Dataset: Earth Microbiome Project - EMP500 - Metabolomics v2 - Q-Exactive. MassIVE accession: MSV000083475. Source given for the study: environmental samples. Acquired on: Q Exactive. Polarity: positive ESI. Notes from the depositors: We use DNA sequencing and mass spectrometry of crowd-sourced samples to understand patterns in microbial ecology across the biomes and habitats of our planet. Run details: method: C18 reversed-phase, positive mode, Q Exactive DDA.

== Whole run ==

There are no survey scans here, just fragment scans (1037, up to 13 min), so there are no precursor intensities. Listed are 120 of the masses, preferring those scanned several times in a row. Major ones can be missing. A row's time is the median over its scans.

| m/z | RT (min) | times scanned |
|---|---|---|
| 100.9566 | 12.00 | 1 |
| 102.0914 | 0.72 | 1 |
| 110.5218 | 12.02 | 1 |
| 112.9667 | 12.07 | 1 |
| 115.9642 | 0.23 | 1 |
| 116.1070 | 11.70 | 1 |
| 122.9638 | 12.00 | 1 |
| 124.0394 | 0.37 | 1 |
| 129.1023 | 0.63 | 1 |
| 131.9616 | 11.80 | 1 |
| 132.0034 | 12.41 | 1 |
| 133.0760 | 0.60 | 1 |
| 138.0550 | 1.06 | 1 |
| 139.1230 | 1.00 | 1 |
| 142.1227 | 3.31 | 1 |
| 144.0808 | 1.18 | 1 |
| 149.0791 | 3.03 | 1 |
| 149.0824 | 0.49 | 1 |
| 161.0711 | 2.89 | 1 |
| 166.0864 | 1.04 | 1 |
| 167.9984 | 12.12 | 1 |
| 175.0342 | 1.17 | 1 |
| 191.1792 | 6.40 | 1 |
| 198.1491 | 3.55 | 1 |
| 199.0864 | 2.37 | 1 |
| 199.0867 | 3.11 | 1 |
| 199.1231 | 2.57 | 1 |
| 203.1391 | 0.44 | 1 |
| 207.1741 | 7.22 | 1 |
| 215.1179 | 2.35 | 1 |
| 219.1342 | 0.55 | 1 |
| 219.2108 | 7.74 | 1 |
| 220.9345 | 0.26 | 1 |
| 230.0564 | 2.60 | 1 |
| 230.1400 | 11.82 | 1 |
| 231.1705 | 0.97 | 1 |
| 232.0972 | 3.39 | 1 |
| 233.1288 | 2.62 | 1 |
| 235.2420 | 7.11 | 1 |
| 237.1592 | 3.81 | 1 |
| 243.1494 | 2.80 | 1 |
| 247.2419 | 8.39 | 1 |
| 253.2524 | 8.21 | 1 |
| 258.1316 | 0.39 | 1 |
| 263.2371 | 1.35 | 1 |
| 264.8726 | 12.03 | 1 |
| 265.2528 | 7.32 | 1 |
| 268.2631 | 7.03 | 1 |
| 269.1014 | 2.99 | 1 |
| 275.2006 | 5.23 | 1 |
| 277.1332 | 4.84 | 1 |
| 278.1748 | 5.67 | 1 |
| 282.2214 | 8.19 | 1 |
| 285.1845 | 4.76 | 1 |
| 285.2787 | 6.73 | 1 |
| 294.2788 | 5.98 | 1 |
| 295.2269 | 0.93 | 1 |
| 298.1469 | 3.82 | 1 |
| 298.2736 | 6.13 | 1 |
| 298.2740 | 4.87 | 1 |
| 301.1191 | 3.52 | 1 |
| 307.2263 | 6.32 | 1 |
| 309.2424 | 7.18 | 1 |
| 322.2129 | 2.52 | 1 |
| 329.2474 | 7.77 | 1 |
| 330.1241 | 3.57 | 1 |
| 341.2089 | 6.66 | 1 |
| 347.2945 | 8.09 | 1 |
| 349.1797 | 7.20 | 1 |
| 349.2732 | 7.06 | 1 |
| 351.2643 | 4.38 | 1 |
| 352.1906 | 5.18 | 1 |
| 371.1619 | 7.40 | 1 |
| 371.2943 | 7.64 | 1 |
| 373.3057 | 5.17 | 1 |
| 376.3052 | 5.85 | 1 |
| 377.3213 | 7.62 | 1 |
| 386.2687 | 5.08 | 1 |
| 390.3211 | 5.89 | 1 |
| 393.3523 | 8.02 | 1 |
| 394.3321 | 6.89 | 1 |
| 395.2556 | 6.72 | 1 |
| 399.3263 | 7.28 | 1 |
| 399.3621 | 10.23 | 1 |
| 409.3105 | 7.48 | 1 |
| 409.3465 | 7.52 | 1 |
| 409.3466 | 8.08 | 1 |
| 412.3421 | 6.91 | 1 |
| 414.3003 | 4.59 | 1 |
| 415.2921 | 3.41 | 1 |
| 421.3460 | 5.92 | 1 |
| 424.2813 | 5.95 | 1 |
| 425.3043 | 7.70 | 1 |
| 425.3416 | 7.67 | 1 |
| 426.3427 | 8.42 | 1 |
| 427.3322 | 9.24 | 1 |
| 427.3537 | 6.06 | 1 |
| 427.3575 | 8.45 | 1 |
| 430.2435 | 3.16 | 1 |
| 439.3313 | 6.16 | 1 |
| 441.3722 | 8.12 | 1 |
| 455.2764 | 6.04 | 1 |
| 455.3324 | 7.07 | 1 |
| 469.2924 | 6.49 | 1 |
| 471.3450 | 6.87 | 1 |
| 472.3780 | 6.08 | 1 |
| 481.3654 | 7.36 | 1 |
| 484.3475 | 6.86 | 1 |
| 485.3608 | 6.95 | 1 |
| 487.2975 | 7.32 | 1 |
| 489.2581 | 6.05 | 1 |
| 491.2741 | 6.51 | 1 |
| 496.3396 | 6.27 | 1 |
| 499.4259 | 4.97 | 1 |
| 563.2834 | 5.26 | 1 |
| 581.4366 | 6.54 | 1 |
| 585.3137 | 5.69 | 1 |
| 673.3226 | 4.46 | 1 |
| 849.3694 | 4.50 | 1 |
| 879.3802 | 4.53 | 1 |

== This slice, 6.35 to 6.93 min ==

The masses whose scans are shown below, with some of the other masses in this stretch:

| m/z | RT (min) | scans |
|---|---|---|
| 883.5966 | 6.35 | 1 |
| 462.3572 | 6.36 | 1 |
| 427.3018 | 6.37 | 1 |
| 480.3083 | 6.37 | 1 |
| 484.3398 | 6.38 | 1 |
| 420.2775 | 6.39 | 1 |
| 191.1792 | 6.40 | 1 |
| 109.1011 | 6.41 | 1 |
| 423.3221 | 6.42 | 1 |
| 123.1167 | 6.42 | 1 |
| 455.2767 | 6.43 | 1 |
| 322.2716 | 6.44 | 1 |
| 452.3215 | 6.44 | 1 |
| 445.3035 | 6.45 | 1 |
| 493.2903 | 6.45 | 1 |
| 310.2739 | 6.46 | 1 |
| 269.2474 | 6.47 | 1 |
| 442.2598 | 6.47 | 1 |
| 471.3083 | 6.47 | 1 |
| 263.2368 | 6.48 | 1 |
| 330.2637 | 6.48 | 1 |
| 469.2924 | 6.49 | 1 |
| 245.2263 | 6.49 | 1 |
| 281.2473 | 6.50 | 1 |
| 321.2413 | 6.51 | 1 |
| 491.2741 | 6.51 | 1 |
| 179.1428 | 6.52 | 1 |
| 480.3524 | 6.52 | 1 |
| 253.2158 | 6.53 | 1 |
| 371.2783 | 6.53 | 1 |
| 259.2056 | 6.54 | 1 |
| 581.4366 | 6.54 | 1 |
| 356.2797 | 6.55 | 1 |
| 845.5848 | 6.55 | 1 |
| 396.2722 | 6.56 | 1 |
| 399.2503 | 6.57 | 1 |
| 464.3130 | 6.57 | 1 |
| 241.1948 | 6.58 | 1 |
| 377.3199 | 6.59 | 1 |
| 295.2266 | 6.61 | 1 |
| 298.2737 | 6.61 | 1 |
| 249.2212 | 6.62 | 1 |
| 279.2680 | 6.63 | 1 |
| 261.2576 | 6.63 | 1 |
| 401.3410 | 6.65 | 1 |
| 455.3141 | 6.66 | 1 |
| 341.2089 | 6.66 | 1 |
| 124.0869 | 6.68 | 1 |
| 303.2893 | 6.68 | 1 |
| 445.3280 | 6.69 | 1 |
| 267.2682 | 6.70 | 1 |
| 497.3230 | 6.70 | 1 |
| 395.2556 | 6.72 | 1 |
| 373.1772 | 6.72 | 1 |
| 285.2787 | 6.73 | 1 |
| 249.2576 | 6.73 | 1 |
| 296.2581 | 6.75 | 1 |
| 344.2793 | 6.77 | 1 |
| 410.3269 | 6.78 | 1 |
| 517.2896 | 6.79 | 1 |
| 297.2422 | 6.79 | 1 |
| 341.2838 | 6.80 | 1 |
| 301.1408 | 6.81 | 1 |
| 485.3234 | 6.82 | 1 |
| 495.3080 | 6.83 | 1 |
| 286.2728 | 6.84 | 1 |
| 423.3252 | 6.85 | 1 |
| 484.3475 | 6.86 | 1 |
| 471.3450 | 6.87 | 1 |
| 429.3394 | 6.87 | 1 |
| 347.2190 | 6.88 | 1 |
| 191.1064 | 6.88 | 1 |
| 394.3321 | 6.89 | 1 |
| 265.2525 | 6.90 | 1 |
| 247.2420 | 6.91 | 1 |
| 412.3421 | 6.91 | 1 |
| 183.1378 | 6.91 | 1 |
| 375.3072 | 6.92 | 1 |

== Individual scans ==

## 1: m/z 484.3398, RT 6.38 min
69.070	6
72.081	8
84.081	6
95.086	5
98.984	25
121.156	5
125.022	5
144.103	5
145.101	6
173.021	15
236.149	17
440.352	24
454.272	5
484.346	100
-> Low-mass fragments fit 145.101 C11H13+, 95.086 C7H11+, 84.081 C5H10N+, 72.081 C4H10N+, 69.070 C5H9+. Often a marker: 84.081 (lysine or pipecolate immonium); isomers are possible.

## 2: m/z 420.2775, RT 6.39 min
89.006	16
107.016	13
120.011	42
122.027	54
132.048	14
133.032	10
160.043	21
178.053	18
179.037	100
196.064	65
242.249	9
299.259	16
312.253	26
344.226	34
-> Ion C21H42NO5S+, likely [M+H]+ of C21H41NO5S; structure open.
Fragment ions:
  344.226 = C18H34NO3S+ (C3H8O2 lost)
  312.253 = C18H34NO3+ (C3H8O2S lost)
  299.259 = C18H35O3+ (C3H7NO2S lost)
  242.249 = C15H32NO+ (C6H10O4S lost)
  196.064 = C6H14NO4S+
  179.037 = C6H11O4S+
  178.053 = C6H12NO3S+
  160.043 = C6H10NO2S+
  133.032 = C5H9O2S+
  132.048 = C5H10NOS+
  122.027 = C3H8NO2S+
  120.011 = C3H6NO2S+
  107.016 = C3H7O2S+
  89.006 = C3H5OS+
Structure candidates for C21H41NO5S [M+H]+, most likely first:
  CCCCCCCCCCCCCCC(=O)NC(CSCC(O)CO)C(=O)O (in silico), p=0.23
  none of these, p=0.77

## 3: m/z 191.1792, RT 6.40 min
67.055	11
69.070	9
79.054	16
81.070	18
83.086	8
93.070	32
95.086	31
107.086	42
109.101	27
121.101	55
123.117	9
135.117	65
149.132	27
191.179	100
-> Ion formula C14H23+; adduct and structure open.
Fragment ions:
  191.179 = precursor
  149.132 = C11H17+ (C3H6 lost)
  135.117 = C10H15+ (C4H8 lost)
  123.117 = C9H15+ (C5H8 lost)
  121.101 = C9H13+ (C5H10 lost)
  109.101 = C8H13+ (C6H10 lost)
  107.086 = C8H11+ (C6H12 lost)
  95.086 = C7H11+ (C7H12 lost)
  93.070 = C7H9+ (C7H14 lost)
  83.086 = C6H11+ (C8H12 lost)
  81.070 = C6H9+ (C8H14 lost)
  79.054 = C6H7+ (C8H16 lost)
  69.070 = C5H9+ (C9H14 lost)
  67.055 = C5H7+ (C9H16 lost)

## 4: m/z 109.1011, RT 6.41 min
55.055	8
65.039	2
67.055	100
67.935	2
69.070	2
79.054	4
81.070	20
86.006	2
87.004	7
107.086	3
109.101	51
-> Ion formula C8H13+; adduct and structure open.
Fragment ions:
  109.101 = precursor
  81.070 = C6H9+ (C2H4 lost)
  67.055 = C5H7+ (C3H6 lost)
  55.055 = C4H7+ (C4H6 lost)

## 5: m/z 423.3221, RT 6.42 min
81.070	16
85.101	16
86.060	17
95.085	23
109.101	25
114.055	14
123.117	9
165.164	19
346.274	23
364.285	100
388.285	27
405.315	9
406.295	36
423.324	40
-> Ion C24H43N2O4+, likely [M+NH4]+ of C24H39NO4; structure open.
Fragment ions:
  423.324 = precursor
  406.295 = C24H40NO4+ (NH3 lost)
  388.285 = C24H38NO3+ (H2O + NH3 lost)
  364.285 = C22H38NO3+ (C2H5NO lost)
  346.274 = C22H36NO2+ (C2H7NO2 lost)
  165.164 = C12H21+
  123.117 = C9H15+
  114.055 = C5H8NO2+
  109.101 = C8H13+
  95.085 = C7H11+
  86.060 = C4H8NO+
  85.101 = C6H13+
  81.070 = C6H9+

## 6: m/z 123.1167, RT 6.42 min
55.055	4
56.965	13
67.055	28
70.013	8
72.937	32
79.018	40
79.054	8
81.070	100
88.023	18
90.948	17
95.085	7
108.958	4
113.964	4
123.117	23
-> Ion formula C9H15+; adduct and structure open.
Fragment ions:
  123.117 = precursor
  95.085 = C7H11+ (C2H4 lost)
  81.070 = C6H9+ (C3H6 lost)
  79.054 = C6H7+ (C3H8 lost)
  67.055 = C5H7+ (C4H8 lost)
  55.055 = C4H7+ (C5H8 lost)

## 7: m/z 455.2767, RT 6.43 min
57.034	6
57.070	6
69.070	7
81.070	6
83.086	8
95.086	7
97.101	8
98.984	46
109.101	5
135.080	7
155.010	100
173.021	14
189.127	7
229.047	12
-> Ion formula C21H44O8P+; adduct and structure open.
Fragment ions:
  229.047 = C6H14O7P+
  189.127 = C13H17O+
  173.021 = C3H10O6P+
  155.010 = C3H8O5P+
  135.080 = C9H11O+
  109.101 = C8H13+
  98.984 = H4O4P+
  97.101 = C7H13+
  95.086 = C7H11+
  83.086 = C6H11+
  81.070 = C6H9+
  69.070 = C5H9+
  57.070 = C4H9+
  57.034 = C3H5O+

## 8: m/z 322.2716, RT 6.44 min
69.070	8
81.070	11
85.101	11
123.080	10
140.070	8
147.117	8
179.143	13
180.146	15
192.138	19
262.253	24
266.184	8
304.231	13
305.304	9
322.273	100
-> Ion formula C18H37NNaO2+; adduct and structure open. This ion alone may not settle the call.

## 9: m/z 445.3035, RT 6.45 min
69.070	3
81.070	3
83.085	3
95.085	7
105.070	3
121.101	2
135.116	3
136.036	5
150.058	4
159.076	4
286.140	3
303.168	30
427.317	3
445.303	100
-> Ion formula C24H42N2NaO4+; adduct and structure open. This ion alone may not settle the call.
Fragment ions:
  445.303 = precursor
  303.168 = C15H24N2NaO3+ (C9H18O lost)
  159.076 = C6H11N2O3+
  136.036 = C5H7NNaO2+
  135.116 = C10H15+
  121.101 = C9H13+
  105.070 = C8H9+
  95.085 = C7H11+
  83.085 = C6H11+
  81.070 = C6H9+
  69.070 = C5H9+

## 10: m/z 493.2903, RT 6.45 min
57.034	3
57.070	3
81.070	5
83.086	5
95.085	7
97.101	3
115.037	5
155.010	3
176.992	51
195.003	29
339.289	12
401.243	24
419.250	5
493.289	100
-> A weak lead: LPG O-16:0, C22H47O8P, [M+Na]+.
Fragment ions:
  493.289 = precursor
  401.243 = C19H39NaO5P+ (C3H8O3 lost)
  339.289 = C21H39O3+
  195.003 = C3H9NaO6P+
  176.992 = C3H7NaO5P+
  115.037 = C3H8NaO3+
  97.101 = C7H13+
  95.085 = C7H11+
  83.086 = C6H11+
  81.070 = C6H9+
  57.070 = C4H9+
  57.034 = C3H5O+

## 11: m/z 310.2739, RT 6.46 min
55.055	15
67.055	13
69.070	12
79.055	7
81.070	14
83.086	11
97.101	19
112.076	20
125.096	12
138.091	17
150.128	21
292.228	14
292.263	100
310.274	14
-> Ion formula C19H36NO2+; adduct and structure open.
Fragment ions:
  310.274 = precursor
  292.263 = C19H34NO+ (H2O lost)
  150.128 = C10H16N+ (C9H20O2 lost)
  138.091 = C8H12NO+ (C11H24O lost)
  125.096 = C8H13O+ (C11H23NO lost)
  112.076 = C6H10NO+ (C13H26O lost)
  97.101 = C7H13+
  83.086 = C6H11+
  81.070 = C6H9+
  79.055 = C6H7+
  69.070 = C5H9+
  67.055 = C5H7+
  55.055 = C4H7+

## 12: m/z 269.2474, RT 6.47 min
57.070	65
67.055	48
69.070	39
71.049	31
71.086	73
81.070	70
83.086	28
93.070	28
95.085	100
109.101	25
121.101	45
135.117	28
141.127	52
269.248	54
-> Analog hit: FA 14:1 | [M+H]+ | delta +42.0470 | +C3H6. Ion C17H33O2+, neutral C17H32O2. Likely change: C3H6 more (longer chain). The link is tentative.
Fragment ions:
  269.248 = precursor
  141.127 = C9H17O+ (C8H16O lost)
  135.117 = C10H15+
  121.101 = C9H13+
  109.101 = C8H13+ (C9H20O2 lost)
  95.085 = C7H11+ (C10H22O2 lost)
  93.070 = C7H9+
  83.086 = C6H11+ (C11H22O2 lost)
  81.070 = C6H9+ (C11H24O2 lost)
  71.086 = C5H11+ (C12H22O2 lost)
  71.049 = C4H7O+ (C13H26O lost)
  69.070 = C5H9+
  67.055 = C5H7+
  57.070 = C4H9+

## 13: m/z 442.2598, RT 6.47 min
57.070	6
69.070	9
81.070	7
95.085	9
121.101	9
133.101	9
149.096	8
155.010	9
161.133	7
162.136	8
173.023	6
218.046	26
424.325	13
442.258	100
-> Elutes with scan 2, and together they fit one molecule, C21H41NO5S, as [M+H]+ there and [M+Na]+ here. The ion is then C21H41NNaO5S+.
Fragment ions:
  442.258 = precursor
  218.046 = C6H13NNaO4S+
  161.133 = C12H17+
  149.096 = C10H13O+
  133.101 = C10H13+
  121.101 = C9H13+
  95.085 = C7H11+
  81.070 = C6H9+
  69.070 = C5H9+
  57.070 = C4H9+

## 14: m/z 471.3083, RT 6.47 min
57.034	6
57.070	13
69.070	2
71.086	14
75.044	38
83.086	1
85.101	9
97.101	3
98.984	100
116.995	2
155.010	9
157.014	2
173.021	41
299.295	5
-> Elutes with scan 10, and the two masses fit one molecule, C22H47O8P, as [M+Na]+ there and [M+H]+ here. A weak lead: LPG O-16:0, C22H47O8P, [M+H]+.
Fragment ions:
  299.295 = C19H39O2+ (C3H9O6P lost)
  173.021 = C3H10O6P+
  155.010 = C3H8O5P+
  98.984 = H4O4P+
  85.101 = C6H13+
  75.044 = C3H7O2+
  71.086 = C5H11+
  57.070 = C4H9+
  57.034 = C3H5O+

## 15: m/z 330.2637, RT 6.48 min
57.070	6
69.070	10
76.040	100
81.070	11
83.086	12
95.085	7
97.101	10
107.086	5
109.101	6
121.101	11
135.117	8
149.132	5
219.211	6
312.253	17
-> [M+H]+, C18H35NO4, C(NC(=O)CC(O)CCCCCCCCCCCCC)C(=O)O, 3-hydroxyhexadecanoyl glycine [level 2] The spectrum does not place double bonds or branches.
Fragment ions:
  312.253 = C18H34NO3+ (H2O lost)
  219.211 = C16H27+
  149.132 = C11H17+
  135.117 = C10H15+
  121.101 = C9H13+
  109.101 = C8H13+
  107.086 = C8H11+
  97.101 = C7H13+
  95.085 = C7H11+
  83.086 = C6H11+
  81.070 = C6H9+
  76.040 = C2H6NO2+
  69.070 = C5H9+
  57.070 = C4H9+

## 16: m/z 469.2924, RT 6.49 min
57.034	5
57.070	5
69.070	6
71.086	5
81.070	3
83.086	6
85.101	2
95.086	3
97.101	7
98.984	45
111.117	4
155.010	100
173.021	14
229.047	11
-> Lipid LPG O-16:1 (C22H45O8P, [M+H]+); chains and positions are not fixed.
Fragment ions:
  229.047 = C6H14O7P+
  173.021 = C3H10O6P+
  155.010 = C3H8O5P+
  98.984 = H4O4P+
  97.101 = C7H13+
  83.086 = C6H11+
  71.086 = C5H11+
  69.070 = C5H9+
  57.070 = C4H9+
  57.034 = C3H5O+

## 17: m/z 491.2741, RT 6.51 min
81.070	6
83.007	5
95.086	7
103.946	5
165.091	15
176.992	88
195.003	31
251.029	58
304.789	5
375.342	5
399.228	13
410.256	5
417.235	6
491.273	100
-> Comes out with scan 16, and together they fit one molecule, C22H45O8P, as [M+H]+ there and [M+Na]+ here. A weak lead: LPG O-16:1, C22H45O8P, [M+Na]+.
Fragment ions:
  491.273 = precursor
  399.228 = C19H37NaO5P+ (C3H8O3 lost)
  251.029 = C6H13NaO7P+
  195.003 = C3H9NaO6P+
  176.992 = C3H7NaO5P+
  165.091 = C10H13O2+
  95.086 = C7H11+
  81.070 = C6H9+

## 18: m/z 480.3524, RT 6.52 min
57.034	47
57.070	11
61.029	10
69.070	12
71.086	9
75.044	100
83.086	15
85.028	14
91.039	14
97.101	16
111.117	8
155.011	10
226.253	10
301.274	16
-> Formula candidates: C24H50NO8+ 0.72. The first would be C24H46O8 as [M+NH4]+. If C24H50NO8+: fragments: 301.274 C18H37O3+, 226.253 C15H32N+, 111.117 C8H15+, 97.101 C7H13+, 91.039 C3H7O3+, 85.028 C4H5O2+, 83.086 C6H11+, 75.044 C3H7O2+, 71.086 C5H11+, 69.070 C5H9+, 61.029 C2H5O2+, 57.070 C4H9+, 57.034 C3H5O+.

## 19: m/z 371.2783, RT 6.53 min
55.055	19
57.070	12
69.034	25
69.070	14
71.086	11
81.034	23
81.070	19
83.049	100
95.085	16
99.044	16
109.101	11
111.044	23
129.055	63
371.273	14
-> Ion formula probably C21H39O5+. This scan alone may not settle the call.
Fragment ions:
  129.055 = C6H9O3+
  111.044 = C6H7O2+
  109.101 = C8H13+
  99.044 = C5H7O2+
  95.085 = C7H11+
  83.049 = C5H7O+
  81.070 = C6H9+
  81.034 = C5H5O+
  71.086 = C5H11+
  69.070 = C5H9+
  69.034 = C4H5O+
  57.070 = C4H9+
  55.055 = C4H7+

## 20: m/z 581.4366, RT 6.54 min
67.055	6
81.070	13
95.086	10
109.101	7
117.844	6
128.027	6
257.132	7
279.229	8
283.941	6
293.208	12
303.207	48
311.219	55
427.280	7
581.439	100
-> Ion formula probably C32H62NaO7+. This scan alone may not settle the call.
Fragment ions:
  581.439 = precursor
  311.219 = C16H32NaO4+
  293.208 = C16H30NaO3+
  279.229 = C16H32NaO2+
  109.101 = C8H13+
  95.086 = C7H11+
  81.070 = C6H9+
  67.055 = C5H7+

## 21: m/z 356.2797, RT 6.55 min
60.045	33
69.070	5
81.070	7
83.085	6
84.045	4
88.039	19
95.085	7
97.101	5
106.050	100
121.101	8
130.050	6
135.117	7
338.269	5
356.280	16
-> A weak lead: FA 17:1 amide of serine, C20H37NO4, [M+H]+.
Fragment ions:
  356.280 = precursor
  338.269 = C20H36NO3+ (H2O lost)
  135.117 = C10H15+
  130.050 = C5H8NO3+
  121.101 = C9H13+
  106.050 = C3H8NO3+
  97.101 = C7H13+
  95.085 = C7H11+
  88.039 = C3H6NO2+
  84.045 = C4H6NO+
  83.085 = C6H11+
  81.070 = C6H9+
  69.070 = C5H9+
  60.045 = C2H6NO+

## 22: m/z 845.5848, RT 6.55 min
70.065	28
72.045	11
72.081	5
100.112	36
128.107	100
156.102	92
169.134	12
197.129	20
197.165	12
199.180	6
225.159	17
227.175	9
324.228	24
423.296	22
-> Low-mass fragments fit 169.134 C9H17N2O+, 156.102 C8H14NO2+, 128.107 C7H14NO+, 100.112 C6H14N+, 72.081 C4H10N+, 72.045 C3H6NO+, 70.065 C4H8N+. Often a marker: 70.065 (proline immonium); isomers are possible.

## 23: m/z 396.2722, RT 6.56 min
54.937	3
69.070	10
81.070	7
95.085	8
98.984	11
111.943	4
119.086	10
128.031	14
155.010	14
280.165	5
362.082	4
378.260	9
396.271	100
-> Ion formula probably C20H39NNaO5+.
Fragment ions:
  396.271 = precursor
  378.260 = C20H37NNaO4+ (H2O lost)
  128.031 = C3H7NNaO3+
  119.086 = C9H11+
  95.085 = C7H11+
  81.070 = C6H9+
  69.070 = C5H9+

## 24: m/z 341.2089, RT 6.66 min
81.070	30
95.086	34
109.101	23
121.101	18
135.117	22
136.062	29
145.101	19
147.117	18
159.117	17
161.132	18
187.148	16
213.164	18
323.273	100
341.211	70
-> Low-mass fragments fit 161.132 C12H17+, 159.117 C12H15+, 147.117 C11H15+, 145.101 C11H13+, 136.062 C5H6N5+, 135.117 C10H15+, 121.101 C9H13+, 109.101 C8H13+, 95.086 C7H11+, 81.070 C6H9+. Often a marker: 136.062 (protonated adenine); isomers are possible.

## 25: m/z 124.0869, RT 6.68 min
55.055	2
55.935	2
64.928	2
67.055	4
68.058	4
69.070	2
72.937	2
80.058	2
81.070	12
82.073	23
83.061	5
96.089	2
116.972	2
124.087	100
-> Ion C6H10N3+, likely [M+H]+ of C6H9N3; structure open.

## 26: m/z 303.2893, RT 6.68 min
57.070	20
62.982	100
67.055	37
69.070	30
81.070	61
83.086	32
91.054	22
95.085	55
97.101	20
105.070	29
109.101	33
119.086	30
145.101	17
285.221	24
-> Ion formula probably C18H39O3+. This ion alone may not settle the call.
Fragment ions:
  109.101 = C8H13+
  97.101 = C7H13+
  95.085 = C7H11+
  83.086 = C6H11+
  81.070 = C6H9+
  69.070 = C5H9+
  67.055 = C5H7+
  57.070 = C4H9+

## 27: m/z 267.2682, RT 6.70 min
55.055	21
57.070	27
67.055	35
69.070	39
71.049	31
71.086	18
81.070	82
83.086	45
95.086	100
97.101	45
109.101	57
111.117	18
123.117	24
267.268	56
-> Ion formula C18H35O+; adduct and structure open.
Fragment ions:
  267.268 = precursor
  123.117 = C9H15+ (C9H20O lost)
  111.117 = C8H15+ (C10H20O lost)
  109.101 = C8H13+ (C10H22O lost)
  97.101 = C7H13+ (C11H22O lost)
  95.086 = C7H11+ (C11H24O lost)
  83.086 = C6H11+ (C12H24O lost)
  81.070 = C6H9+ (C12H26O lost)
  71.086 = C5H11+ (C13H24O lost)
  71.049 = C4H7O+ (C14H28 lost)
  69.070 = C5H9+ (C13H26O lost)
  67.055 = C5H7+
  57.070 = C4H9+
  55.055 = C4H7+

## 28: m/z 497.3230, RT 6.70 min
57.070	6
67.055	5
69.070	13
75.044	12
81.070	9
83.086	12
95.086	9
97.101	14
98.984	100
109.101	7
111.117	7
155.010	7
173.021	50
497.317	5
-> A weak lead: LPG O-18:1, C24H49O8P, [M+H]+.
Fragment ions:
  173.021 = C3H10O6P+
  155.010 = C3H8O5P+
  111.117 = C8H15+
  109.101 = C8H13+
  98.984 = H4O4P+
  97.101 = C7H13+
  95.086 = C7H11+
  83.086 = C6H11+
  81.070 = C6H9+
  75.044 = C3H7O2+
  69.070 = C5H9+
  67.055 = C5H7+
  57.070 = C4H9+

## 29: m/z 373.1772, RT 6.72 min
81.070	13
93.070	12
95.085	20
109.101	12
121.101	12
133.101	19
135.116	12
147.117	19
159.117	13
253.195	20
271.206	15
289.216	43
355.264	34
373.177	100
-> Ion formula probably C20H30KO4+.
Fragment ions:
  373.177 = precursor
  289.216 = C19H29O2+ (CHKO2 lost)
  271.206 = C19H27O+ (CH3KO3 lost)
  253.195 = C19H25+
  159.117 = C12H15+
  147.117 = C11H15+
  135.116 = C10H15+
  133.101 = C10H13+
  121.101 = C9H13+
  109.101 = C8H13+
  95.085 = C7H11+
  93.070 = C7H9+
  81.070 = C6H9+

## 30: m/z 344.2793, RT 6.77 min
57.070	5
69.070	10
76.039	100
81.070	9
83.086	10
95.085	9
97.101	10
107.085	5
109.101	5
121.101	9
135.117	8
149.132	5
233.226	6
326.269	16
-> Ion formula C19H38NO4+; adduct and structure open.
Fragment ions:
  326.269 = C19H36NO3+ (H2O lost)
  233.226 = C17H29+
  149.132 = C11H17+
  135.117 = C10H15+
  121.101 = C9H13+
  109.101 = C8H13+
  107.085 = C8H11+
  97.101 = C7H13+
  95.085 = C7H11+
  83.086 = C6H11+
  81.070 = C6H9+
  76.039 = C2H6NO2+
  69.070 = C5H9+
  57.070 = C4H9+

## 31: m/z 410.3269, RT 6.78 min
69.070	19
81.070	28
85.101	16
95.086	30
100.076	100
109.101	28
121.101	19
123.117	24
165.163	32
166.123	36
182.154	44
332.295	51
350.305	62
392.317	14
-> Ion formula C24H44NO4+; adduct and structure open.
Fragment ions:
  392.317 = C24H42NO3+ (H2O lost)
  350.305 = C22H40NO2+ (C2H4O2 lost)
  332.295 = C22H38NO+ (C2H6O3 lost)
  182.154 = C11H20NO+
  166.123 = C10H16NO+
  165.163 = C12H21+
  123.117 = C9H15+
  121.101 = C9H13+
  109.101 = C8H13+
  100.076 = C5H10NO+
  95.086 = C7H11+
  85.101 = C6H13+
  81.070 = C6H9+
  69.070 = C5H9+

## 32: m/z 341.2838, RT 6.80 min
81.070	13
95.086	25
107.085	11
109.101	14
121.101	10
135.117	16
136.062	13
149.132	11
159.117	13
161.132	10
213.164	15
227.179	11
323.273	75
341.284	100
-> Ion formula C24H37O+; adduct and structure open. Class: Steroids and steroid derivatives.
Fragment ions:
  341.284 = precursor
  323.273 = C24H35+ (H2O lost)
  227.179 = C17H23+ (C7H14O lost)
  213.164 = C16H21+ (C8H16O lost)
  161.132 = C12H17+ (C12H20O lost)
  159.117 = C12H15+ (C12H22O lost)
  149.132 = C11H17+ (C13H20O lost)
  135.117 = C10H15+
  121.101 = C9H13+
  109.101 = C8H13+
  107.085 = C8H11+
  95.086 = C7H11+
  81.070 = C6H9+
Structure candidates, most likely first:
  CC(CCC=O)C1CCC2C3CCC4CC(O)CCC4(C)C3=CCC12C as [M+H-H2O]+, p=0.04
  CC(=O)CCCC1CCC2C3CC=C4CC(O)CCC4(C)C3CCC12C as [M+H-H2O]+, p=0.03
  Lithocholic acid, CC(CCC(=O)O)C1CCC2C3CCC4CC(O)CCC4(C)C3CCC12C as [M+H-2H2O]+, p=0.03
  none of these, p=0.90

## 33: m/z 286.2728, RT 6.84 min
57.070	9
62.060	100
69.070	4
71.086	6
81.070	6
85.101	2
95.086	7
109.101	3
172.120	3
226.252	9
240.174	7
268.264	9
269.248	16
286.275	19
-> Putatively Pentadecanoyl Ethanolamide (C17H35NO2, [M+H]+): CCCCCCCCCCCCCCC(=O)NCCO In shorthand, NAE 15:0. Chain isomers are possible.
Fragment ions:
  286.275 = precursor
  269.248 = C17H33O2+ (NH3 lost)
  268.264 = C17H34NO+ (H2O lost)
  109.101 = C8H13+
  95.086 = C7H11+
  85.101 = C6H13+
  81.070 = C6H9+
  71.086 = C5H11+
  69.070 = C5H9+
  62.060 = C2H8NO+
  57.070 = C4H9+

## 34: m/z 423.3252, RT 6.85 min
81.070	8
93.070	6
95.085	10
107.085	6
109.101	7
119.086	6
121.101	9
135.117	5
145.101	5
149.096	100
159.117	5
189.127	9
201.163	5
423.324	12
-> Ion formula C29H43O2+; adduct and structure open. Class: Prenol lipids.
Fragment ions:
  423.324 = precursor
  201.163 = C15H21+
  189.127 = C13H17O+
  159.117 = C12H15+
  149.096 = C10H13O+
  145.101 = C11H13+
  135.117 = C10H15+
  121.101 = C9H13+
  119.086 = C9H11+
  109.101 = C8H13+
  107.085 = C8H11+
  95.085 = C7H11+
  93.070 = C7H9+
  81.070 = C6H9+

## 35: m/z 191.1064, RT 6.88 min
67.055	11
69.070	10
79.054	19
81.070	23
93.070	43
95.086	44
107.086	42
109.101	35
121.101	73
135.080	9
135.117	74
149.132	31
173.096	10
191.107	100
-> Ion formula C12H15O2+; adduct and structure open.
Fragment ions:
  191.107 = precursor
  173.096 = C12H13O+ (H2O lost)
  135.117 = C10H15+ (C2O2 lost)
  135.080 = C9H11O+ (C3H4O lost)
  121.101 = C9H13+ (C3H2O2 lost)
  109.101 = C8H13+ (C4H2O2 lost)
  107.086 = C8H11+ (C4H4O2 lost)
  95.086 = C7H11+ (C5H4O2 lost)
  93.070 = C7H9+ (C5H6O2 lost)
  81.070 = C6H9+ (C6H6O2 lost)
  79.054 = C6H7+ (C6H8O2 lost)
  69.070 = C5H9+ (C7H6O2 lost)
  67.055 = C5H7+ (C7H8O2 lost)

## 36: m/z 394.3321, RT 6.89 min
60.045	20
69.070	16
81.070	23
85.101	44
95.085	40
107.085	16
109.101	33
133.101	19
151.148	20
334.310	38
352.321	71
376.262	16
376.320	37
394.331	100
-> Ion formula C24H44NO3+; adduct and structure open.
Fragment ions:
  394.331 = precursor
  376.320 = C24H42NO2+ (H2O lost)
  352.321 = C22H42NO2+ (C2H2O lost)
  334.310 = C22H40NO+ (C2H4O2 lost)
  151.148 = C11H19+
  133.101 = C10H13+
  109.101 = C8H13+
  107.085 = C8H11+
  95.085 = C7H11+
  85.101 = C6H13+
  81.070 = C6H9+
  69.070 = C5H9+
  60.045 = C2H6NO+

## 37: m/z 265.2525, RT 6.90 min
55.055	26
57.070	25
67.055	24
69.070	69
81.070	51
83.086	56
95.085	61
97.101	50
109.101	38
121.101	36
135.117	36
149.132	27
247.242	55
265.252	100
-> Ion formula C18H33O+; adduct and structure open.
Fragment ions:
  265.252 = precursor
  247.242 = C18H31+ (H2O lost)
  149.132 = C11H17+ (C7H16O lost)
  135.117 = C10H15+ (C8H18O lost)
  121.101 = C9H13+ (C9H20O lost)
  109.101 = C8H13+ (C10H20O lost)
  97.101 = C7H13+ (C11H20O lost)
  95.085 = C7H11+ (C11H22O lost)
  83.086 = C6H11+ (C12H22O lost)
  81.070 = C6H9+ (C12H24O lost)
  69.070 = C5H9+ (C13H24O lost)
  67.055 = C5H7+ (C13H26O lost)
  57.070 = C4H9+
  55.055 = C4H7+

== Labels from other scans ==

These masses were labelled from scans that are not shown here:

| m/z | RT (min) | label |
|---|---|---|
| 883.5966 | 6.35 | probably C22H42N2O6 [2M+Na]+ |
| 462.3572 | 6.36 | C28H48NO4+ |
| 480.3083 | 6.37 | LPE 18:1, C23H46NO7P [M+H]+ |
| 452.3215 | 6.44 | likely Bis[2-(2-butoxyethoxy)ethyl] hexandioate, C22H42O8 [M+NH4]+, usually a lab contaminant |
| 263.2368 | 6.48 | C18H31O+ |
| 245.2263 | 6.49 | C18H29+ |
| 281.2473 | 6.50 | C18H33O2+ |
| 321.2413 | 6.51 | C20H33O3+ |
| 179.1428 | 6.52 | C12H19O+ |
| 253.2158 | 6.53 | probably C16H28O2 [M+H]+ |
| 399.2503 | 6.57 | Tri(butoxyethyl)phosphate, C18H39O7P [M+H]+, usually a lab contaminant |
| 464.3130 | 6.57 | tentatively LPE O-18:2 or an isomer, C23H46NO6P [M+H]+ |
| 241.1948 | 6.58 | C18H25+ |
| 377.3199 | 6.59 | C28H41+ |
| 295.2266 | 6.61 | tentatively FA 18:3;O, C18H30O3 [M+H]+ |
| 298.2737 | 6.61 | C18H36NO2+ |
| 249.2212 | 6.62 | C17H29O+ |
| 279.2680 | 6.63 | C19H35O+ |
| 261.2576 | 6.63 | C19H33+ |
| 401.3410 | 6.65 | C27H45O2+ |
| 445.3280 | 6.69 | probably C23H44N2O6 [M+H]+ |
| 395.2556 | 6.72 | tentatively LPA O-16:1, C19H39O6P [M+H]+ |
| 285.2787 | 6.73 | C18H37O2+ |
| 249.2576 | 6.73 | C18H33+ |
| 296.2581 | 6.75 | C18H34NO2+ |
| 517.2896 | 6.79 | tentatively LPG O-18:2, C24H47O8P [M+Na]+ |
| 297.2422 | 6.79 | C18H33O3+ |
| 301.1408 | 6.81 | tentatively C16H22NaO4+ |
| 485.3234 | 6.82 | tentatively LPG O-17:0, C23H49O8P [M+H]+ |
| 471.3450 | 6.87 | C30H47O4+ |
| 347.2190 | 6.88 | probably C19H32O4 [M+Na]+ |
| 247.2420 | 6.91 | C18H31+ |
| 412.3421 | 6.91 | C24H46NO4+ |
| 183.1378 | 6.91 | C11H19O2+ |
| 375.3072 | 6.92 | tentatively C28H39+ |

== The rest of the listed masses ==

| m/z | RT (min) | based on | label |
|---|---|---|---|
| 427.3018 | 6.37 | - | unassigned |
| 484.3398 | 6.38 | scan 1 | unassigned |
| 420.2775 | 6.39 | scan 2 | probably C21H41NO5S [M+H]+ |
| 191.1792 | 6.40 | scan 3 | C14H23+ |
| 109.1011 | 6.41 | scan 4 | C8H13+ |
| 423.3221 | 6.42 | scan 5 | probably C24H39NO4 [M+NH4]+ |
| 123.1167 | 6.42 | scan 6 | C9H15+ |
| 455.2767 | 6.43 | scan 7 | C21H44O8P+ |
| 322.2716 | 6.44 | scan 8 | probably C18H37NNaO2+ |
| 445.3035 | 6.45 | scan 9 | probably C24H42N2NaO4+ |
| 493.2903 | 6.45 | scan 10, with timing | probably [M+Na]+ of the molecule that gives 471.3083 (tentatively LPG O-16:0) |
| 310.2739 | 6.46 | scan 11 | C19H36NO2+ |
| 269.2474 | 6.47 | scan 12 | probably C17H32O2 [M+H]+ |
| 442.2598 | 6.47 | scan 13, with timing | probably [M+Na]+ of the molecule that gives 420.2775 (C21H41NO5S) |
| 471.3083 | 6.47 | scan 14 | tentatively LPG O-16:0, C22H47O8P [M+H]+ |
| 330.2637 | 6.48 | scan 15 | putatively 3-hydroxyhexadecanoyl glycine or an isomer, C18H35NO4 [M+H]+ |
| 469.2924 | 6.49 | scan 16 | LPG O-16:1, C22H45O8P [M+H]+ |
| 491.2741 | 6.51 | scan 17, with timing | probably [M+Na]+ of the molecule that gives 469.2924 (LPG O-16:1) |
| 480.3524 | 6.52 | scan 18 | unassigned |
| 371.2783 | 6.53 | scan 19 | tentatively C21H39O5+ |
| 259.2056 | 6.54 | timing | probably [M+H-2H2O]+ of the molecule that gives 295.2266 (tentatively FA 18:3;O) |
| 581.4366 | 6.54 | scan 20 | tentatively C32H62NaO7+ |
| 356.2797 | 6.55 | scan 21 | tentatively FA 17:1 amide of serine, C20H37NO4 [M+H]+ |
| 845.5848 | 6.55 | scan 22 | unassigned |
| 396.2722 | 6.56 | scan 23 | tentatively C20H39NNaO5+ |
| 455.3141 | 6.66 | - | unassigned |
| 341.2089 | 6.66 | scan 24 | unassigned |
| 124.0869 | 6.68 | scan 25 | probably C6H9N3 [M+H]+ |
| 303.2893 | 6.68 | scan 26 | tentatively C18H39O3+ |
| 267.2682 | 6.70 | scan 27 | C18H35O+ |
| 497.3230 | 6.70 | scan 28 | tentatively LPG O-18:1, C24H49O8P [M+H]+ |
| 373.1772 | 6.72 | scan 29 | tentatively C20H30KO4+ |
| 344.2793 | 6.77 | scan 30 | C19H38NO4+ |
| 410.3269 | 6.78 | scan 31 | C24H44NO4+ |
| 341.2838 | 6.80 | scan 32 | C24H37O+ |
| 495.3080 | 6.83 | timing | probably [M+H]+ of the molecule that gives 517.2896 (tentatively LPG O-18:2) |
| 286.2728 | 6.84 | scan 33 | putatively Pentadecanoyl Ethanolamide or an isomer, C17H35NO2 [M+H]+ |
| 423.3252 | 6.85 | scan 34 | C29H43O2+ |
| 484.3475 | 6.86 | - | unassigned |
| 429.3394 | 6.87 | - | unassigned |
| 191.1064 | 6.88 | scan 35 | C12H15O2+ |
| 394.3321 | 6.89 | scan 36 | C24H44NO3+ |
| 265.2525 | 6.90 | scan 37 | C18H33O+ |

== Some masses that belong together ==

- At 6.39 min, 2 masses probably come from one molecule, C21H41NO5S: 420.2775 [M+H]+ and 442.2598 [M+Na]+.
- At 6.47 min, 2 masses probably come from one molecule, tentatively LPG O-16:0 (C22H47O8P): 471.3083 [M+H]+ and 493.2903 [M+Na]+.
- At 6.49 min, 2 masses probably come from one molecule, LPG O-16:1 (C22H45O8P): 469.2924 [M+H]+ and 491.2741 [M+Na]+.
- At 6.61 min, 2 masses probably come from one molecule, tentatively FA 18:3;O (C18H30O3): 295.2266 [M+H]+ and 259.2056 [M+H-2H2O]+.
- At 6.79 min, 2 masses probably come from one molecule, tentatively LPG O-18:2 (C24H47O8P): 517.2896 [M+Na]+ and 495.3080 [M+H]+.